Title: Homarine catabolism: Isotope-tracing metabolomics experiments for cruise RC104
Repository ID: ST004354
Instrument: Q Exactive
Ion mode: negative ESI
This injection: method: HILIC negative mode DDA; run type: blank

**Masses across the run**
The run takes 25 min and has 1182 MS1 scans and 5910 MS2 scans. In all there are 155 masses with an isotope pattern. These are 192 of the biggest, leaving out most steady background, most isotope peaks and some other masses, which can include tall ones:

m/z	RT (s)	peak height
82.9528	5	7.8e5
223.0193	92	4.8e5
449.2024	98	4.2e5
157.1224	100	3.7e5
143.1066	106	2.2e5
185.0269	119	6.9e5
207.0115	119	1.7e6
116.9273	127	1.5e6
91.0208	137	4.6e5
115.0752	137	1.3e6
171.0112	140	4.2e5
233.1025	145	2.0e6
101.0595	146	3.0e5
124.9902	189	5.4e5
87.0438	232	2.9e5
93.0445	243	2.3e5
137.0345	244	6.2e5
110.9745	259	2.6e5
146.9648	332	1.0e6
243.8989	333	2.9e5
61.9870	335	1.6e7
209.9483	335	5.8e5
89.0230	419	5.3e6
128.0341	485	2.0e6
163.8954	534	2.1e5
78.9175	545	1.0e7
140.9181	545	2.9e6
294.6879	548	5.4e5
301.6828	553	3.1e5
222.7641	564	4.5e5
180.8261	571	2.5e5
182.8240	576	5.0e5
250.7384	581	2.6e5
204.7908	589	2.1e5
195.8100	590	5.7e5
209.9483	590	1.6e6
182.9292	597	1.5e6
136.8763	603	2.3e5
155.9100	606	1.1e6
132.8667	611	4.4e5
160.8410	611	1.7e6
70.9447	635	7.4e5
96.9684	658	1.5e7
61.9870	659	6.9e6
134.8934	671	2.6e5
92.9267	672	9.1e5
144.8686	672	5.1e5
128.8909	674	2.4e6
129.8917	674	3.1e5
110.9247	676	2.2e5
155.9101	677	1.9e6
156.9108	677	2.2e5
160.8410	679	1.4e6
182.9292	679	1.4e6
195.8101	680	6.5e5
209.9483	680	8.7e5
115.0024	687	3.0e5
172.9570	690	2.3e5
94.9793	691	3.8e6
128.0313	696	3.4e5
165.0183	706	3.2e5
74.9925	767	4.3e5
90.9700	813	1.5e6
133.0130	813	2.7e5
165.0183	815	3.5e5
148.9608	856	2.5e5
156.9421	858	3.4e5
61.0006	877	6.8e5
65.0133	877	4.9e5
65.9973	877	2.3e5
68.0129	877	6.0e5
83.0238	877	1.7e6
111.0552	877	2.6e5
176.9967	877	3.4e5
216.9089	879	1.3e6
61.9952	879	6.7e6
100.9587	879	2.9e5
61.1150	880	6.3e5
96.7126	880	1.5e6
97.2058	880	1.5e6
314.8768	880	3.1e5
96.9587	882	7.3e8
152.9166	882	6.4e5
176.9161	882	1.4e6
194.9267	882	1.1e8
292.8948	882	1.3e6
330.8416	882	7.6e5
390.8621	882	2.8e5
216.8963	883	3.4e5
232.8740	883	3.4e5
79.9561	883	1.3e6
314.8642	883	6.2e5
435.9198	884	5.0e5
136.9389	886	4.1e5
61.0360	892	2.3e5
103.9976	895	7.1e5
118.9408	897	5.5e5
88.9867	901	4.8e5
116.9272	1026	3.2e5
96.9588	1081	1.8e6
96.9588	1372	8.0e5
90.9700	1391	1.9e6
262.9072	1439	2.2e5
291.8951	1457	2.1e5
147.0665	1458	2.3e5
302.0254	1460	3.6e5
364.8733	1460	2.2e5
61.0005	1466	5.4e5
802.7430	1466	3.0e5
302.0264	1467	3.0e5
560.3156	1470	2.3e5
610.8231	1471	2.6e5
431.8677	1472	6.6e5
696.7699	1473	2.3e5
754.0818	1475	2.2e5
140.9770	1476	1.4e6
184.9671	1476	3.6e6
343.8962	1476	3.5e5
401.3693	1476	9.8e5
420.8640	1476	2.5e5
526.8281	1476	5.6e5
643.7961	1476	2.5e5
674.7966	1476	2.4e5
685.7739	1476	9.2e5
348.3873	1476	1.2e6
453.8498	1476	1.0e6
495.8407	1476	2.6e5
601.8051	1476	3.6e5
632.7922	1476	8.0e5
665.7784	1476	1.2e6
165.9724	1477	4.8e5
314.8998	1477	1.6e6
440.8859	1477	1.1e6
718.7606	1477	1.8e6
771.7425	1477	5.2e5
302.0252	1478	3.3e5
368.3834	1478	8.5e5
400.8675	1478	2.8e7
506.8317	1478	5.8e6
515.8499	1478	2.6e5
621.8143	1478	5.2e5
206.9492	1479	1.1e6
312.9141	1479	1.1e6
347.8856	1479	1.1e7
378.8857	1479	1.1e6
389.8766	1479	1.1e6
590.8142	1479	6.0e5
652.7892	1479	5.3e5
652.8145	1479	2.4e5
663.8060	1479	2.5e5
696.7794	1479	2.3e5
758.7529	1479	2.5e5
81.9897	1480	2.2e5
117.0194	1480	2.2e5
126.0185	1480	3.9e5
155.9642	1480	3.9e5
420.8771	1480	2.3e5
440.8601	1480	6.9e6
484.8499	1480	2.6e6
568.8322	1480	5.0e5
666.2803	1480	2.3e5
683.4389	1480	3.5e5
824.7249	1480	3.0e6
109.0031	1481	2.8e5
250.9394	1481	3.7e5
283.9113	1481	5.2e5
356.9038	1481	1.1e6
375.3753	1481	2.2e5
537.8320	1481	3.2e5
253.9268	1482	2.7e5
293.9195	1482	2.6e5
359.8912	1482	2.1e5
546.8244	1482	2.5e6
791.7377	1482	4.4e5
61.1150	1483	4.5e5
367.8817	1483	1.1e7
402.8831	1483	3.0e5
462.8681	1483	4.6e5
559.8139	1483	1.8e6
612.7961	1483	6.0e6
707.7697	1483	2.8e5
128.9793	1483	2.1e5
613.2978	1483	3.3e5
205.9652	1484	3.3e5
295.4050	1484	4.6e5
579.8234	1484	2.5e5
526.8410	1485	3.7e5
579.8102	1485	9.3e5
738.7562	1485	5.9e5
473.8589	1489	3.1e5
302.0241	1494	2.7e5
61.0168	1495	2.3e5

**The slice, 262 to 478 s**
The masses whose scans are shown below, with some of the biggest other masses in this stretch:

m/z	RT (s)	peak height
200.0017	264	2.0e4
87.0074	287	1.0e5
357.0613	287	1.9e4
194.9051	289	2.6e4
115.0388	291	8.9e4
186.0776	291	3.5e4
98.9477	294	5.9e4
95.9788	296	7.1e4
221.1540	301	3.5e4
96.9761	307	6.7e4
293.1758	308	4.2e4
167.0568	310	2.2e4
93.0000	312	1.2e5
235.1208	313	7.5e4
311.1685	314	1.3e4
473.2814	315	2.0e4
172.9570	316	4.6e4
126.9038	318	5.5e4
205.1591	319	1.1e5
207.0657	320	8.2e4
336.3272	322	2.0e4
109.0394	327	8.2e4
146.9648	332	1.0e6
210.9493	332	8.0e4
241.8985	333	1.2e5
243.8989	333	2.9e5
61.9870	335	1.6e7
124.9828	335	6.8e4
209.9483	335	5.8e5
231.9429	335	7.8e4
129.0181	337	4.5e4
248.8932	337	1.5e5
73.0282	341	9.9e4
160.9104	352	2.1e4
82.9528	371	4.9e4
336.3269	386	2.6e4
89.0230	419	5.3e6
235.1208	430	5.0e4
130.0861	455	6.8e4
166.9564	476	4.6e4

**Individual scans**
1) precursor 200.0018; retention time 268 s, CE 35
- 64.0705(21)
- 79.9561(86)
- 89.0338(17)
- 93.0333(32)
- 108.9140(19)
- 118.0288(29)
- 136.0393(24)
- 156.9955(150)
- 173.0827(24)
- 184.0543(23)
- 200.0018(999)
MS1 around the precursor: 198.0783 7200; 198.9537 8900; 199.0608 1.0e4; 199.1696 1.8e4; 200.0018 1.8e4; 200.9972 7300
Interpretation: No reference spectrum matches. No confident formula. Neutral losses: HNCO to 156.9955.

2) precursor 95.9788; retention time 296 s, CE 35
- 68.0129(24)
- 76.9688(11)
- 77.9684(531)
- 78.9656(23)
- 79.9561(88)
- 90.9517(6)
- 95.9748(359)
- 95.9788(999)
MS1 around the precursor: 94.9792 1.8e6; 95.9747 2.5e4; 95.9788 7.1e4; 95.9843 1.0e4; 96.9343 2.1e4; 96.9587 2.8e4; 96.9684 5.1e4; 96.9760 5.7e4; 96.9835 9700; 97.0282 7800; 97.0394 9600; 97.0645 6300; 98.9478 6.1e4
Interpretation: Reads as inorganic or metal-containing ion.

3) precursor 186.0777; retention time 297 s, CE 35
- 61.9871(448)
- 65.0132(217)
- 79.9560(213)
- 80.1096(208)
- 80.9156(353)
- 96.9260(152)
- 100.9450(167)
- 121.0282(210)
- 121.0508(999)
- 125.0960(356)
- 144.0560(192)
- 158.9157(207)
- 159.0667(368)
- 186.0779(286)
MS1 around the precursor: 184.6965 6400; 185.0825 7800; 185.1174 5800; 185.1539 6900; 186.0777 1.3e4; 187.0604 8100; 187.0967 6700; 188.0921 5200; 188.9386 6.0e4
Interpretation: Ion formula probably C9H8N5-. This spectrum alone may not be enough to confirm it.

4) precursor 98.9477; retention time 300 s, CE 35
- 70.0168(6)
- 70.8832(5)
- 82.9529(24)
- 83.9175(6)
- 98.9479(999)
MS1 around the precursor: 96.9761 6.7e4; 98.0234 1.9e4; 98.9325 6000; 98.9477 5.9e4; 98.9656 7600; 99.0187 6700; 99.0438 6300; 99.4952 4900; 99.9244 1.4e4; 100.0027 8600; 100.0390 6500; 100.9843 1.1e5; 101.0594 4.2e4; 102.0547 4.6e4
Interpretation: Reads as inorganic or metal-containing ion.

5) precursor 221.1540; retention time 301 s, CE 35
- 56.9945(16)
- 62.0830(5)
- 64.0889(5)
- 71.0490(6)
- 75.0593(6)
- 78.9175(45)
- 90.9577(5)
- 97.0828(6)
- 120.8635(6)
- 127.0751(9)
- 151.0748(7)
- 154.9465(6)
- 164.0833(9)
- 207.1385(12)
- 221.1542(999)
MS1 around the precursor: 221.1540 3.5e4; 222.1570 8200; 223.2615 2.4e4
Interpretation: Composition C14H21O2-; not identified further. Possibly formed in the source.

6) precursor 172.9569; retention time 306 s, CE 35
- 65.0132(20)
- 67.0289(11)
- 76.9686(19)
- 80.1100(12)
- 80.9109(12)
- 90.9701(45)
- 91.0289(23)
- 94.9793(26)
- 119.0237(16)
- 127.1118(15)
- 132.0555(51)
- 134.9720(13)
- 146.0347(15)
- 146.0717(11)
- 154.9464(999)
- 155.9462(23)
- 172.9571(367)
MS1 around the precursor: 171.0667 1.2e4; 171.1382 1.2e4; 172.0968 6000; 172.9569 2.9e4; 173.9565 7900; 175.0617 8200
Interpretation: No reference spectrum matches. Formula candidates: C7H3Cl2O-, score 0.34. Neutral losses: H2O to 154.9464.

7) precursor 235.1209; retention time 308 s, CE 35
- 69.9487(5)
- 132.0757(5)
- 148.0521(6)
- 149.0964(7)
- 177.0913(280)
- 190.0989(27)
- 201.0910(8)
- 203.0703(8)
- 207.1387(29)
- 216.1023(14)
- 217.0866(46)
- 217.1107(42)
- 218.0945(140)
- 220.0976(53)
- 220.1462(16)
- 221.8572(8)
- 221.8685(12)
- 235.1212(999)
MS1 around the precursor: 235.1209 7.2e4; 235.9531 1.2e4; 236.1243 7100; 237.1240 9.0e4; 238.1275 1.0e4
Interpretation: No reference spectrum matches. No confident formula. Neutral losses: NH3 to 218.0945, H2O to 217.1107.

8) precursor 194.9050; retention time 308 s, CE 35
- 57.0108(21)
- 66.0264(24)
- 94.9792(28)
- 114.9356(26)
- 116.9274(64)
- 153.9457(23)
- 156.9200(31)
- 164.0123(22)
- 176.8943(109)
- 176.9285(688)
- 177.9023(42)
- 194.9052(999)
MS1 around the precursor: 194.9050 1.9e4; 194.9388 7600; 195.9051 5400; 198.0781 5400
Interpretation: Reads as inorganic or metal-containing ion.

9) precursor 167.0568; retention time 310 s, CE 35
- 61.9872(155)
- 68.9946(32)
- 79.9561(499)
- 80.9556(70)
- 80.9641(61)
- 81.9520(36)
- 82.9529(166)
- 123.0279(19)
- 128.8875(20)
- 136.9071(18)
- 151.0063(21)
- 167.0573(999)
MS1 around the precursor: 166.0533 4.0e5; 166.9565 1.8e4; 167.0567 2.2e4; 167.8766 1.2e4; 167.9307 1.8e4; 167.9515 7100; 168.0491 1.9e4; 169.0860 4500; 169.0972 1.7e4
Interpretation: Reads as inorganic or metal-containing ion.

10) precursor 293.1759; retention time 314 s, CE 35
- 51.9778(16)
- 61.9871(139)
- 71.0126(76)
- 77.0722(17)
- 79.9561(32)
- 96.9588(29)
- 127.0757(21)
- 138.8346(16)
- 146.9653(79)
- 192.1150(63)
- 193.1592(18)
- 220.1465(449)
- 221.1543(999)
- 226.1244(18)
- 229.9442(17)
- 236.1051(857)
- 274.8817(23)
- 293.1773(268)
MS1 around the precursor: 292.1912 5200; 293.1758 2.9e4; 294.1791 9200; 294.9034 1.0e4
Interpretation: Composition C17H25O4-; not identified further. This scan alone may not settle the call.
Peak formulas, by exact mass:
- m/z 220.1465 C14H20O2-•
- m/z 236.1051 C13H16O4-•
- m/z 293.1773 C17H25O4- precursor

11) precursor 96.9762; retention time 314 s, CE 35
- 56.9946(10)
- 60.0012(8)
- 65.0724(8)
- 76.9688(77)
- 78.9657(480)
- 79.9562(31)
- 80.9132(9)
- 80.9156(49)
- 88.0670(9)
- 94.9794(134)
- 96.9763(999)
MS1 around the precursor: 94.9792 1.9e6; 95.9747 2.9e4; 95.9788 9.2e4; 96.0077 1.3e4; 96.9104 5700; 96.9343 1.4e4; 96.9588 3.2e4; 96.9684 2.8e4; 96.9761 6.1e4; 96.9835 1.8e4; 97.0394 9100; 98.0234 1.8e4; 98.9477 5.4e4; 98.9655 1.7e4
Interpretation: Reads as inorganic or metal-containing ion. The spectrum may be mixed.

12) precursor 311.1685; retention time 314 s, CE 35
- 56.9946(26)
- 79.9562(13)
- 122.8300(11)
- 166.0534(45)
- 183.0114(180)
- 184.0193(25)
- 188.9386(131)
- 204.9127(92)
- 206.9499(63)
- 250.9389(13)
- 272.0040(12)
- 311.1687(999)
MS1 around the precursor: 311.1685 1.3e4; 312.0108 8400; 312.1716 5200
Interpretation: Likely formula C17H28O3S ([M-H]-, ion C17H27O3S-).

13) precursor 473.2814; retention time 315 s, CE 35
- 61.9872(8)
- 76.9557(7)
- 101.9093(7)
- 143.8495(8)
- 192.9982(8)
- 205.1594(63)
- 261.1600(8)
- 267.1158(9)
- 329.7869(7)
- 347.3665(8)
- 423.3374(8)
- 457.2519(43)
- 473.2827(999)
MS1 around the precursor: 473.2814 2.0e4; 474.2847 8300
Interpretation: Ion formula probably C28H42O4P-. This scan alone may not settle the call.
Peak formulas, by exact mass:
- m/z 205.1594 C14H21O-
- m/z 267.1158 C14H20O3P-
- m/z 457.2519 C27H38O4P- (loss of CH4)
- m/z 473.2827 C28H42O4P- precursor

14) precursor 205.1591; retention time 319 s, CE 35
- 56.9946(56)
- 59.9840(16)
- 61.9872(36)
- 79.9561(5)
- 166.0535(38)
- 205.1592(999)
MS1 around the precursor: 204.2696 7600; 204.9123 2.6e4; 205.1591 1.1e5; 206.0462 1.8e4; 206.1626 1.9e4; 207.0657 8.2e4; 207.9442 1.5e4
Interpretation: Ion formula probably C14H21O-.

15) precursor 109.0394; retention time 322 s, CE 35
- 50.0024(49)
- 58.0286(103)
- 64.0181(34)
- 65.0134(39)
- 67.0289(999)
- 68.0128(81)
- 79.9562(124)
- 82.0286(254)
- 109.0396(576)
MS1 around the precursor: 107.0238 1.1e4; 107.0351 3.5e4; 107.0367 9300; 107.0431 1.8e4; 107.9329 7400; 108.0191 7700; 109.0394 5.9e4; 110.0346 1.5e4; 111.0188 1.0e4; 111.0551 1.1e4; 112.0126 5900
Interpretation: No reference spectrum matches. No confident formula. Neutral losses: HCN to 82.0286, C2H2O to 67.0289.

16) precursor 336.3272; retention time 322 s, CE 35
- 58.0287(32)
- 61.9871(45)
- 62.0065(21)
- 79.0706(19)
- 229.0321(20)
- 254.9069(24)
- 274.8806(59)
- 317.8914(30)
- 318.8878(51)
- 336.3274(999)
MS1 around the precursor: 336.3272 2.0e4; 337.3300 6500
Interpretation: Ion formula probably C22H42NO-. This scan alone may not settle the call.

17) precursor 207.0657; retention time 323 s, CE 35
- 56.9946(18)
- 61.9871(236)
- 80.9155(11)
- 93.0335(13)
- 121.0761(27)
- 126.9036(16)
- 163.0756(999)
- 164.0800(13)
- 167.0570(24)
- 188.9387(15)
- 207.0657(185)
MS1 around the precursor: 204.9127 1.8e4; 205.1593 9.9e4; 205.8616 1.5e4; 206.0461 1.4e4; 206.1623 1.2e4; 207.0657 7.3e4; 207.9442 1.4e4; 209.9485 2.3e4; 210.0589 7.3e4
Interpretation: Ion formula probably C11H11O4-.

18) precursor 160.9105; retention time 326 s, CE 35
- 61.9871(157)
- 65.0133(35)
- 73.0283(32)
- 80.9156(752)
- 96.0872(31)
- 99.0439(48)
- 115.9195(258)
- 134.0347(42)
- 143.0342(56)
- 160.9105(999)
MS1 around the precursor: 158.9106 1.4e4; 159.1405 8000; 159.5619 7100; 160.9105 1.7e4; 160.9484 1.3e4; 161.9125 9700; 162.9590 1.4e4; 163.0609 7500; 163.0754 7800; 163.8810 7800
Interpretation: Reads as inorganic or metal-containing ion.

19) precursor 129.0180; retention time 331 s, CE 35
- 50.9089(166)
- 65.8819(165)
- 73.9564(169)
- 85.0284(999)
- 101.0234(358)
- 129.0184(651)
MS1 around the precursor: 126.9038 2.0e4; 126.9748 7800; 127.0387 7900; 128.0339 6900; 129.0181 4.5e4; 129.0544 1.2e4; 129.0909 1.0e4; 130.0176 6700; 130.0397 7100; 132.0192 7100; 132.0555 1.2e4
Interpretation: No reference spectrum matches. No confident formula. Neutral losses: CO to 101.0234, CO2 to 85.0284.

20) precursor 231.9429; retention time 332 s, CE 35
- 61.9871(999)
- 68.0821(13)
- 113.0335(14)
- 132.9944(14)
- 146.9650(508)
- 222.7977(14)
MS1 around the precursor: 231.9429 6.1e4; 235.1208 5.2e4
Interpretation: Reads as inorganic or metal-containing ion.

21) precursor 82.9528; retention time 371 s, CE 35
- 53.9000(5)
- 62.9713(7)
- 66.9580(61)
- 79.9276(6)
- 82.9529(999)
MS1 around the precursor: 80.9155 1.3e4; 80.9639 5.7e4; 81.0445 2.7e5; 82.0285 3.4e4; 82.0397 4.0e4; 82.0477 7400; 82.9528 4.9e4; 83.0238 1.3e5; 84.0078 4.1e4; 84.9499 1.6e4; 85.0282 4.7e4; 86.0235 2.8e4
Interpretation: Reads as inorganic or metal-containing ion. The spectrum may be mixed.

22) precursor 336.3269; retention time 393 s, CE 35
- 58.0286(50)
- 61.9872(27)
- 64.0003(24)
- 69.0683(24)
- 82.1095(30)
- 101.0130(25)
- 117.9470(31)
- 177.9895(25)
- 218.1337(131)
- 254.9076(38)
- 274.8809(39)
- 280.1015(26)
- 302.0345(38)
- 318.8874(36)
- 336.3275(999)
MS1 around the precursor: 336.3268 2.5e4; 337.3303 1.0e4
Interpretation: Ion formula probably C22H42NO-. This scan alone may not settle the call.

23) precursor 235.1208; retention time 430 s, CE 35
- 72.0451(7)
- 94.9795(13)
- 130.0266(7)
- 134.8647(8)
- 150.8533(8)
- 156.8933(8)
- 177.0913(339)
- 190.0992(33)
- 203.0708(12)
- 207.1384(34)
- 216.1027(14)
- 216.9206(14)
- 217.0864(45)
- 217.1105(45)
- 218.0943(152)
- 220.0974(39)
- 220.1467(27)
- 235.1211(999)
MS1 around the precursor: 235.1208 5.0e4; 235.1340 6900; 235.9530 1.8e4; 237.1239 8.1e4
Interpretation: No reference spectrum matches. No confident formula. Neutral losses: NH3 to 218.0943, H2O to 217.1105.

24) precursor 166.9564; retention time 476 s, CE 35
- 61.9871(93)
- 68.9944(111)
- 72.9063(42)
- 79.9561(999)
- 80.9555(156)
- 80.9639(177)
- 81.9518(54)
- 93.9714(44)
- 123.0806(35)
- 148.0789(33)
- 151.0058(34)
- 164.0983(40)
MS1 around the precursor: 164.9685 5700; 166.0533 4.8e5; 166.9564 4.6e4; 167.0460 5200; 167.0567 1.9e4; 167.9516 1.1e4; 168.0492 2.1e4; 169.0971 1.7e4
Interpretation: Reads as inorganic or metal-containing ion.

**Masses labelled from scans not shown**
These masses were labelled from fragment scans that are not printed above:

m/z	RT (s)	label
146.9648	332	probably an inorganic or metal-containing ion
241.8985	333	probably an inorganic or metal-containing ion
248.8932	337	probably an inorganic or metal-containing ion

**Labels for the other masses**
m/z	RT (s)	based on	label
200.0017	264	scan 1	no label
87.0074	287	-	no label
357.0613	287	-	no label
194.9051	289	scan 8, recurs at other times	probably an inorganic or metal-containing ion (perhaps background, or a peak's tail)
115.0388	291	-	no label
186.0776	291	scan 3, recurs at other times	tentatively C9H8N5- (perhaps background, or a peak's tail)
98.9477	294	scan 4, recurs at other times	probably an inorganic or metal-containing ion (perhaps background, or a peak's tail)
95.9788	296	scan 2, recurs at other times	probably an inorganic or metal-containing ion (perhaps background, or a peak's tail)
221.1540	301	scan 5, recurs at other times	probably C14H21O2- (perhaps background, or a peak's tail)
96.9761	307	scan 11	probably an inorganic or metal-containing ion
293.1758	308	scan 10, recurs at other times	probably C17H25O4- (perhaps background, or a peak's tail)
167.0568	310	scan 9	probably an inorganic or metal-containing ion
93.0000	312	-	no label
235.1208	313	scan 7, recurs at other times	no label (perhaps background, or a peak's tail)
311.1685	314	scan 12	probably C17H28O3S [M-H]-
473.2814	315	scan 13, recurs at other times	tentatively C28H42O4P- (perhaps background, or a peak's tail)
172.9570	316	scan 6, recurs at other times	no label (perhaps background, or a peak's tail)
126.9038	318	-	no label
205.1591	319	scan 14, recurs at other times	tentatively C14H21O- (perhaps background, or a peak's tail)
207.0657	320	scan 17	tentatively C11H11O4-
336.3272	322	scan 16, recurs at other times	tentatively C22H42NO- (perhaps background, or a peak's tail)
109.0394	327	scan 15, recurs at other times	no label (perhaps background, or a peak's tail)
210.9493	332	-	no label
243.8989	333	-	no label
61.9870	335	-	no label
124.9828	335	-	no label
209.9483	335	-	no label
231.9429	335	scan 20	probably an inorganic or metal-containing ion
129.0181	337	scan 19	no label
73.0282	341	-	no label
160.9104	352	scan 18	probably an inorganic or metal-containing ion
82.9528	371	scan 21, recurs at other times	probably an inorganic or metal-containing ion (perhaps background, or a peak's tail)
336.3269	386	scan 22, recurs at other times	tentatively C22H42NO- (perhaps background, or a peak's tail)
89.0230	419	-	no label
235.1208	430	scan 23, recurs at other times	no label (perhaps background, or a peak's tail)
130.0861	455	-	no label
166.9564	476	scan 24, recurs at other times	probably an inorganic or metal-containing ion (perhaps background, or a peak's tail)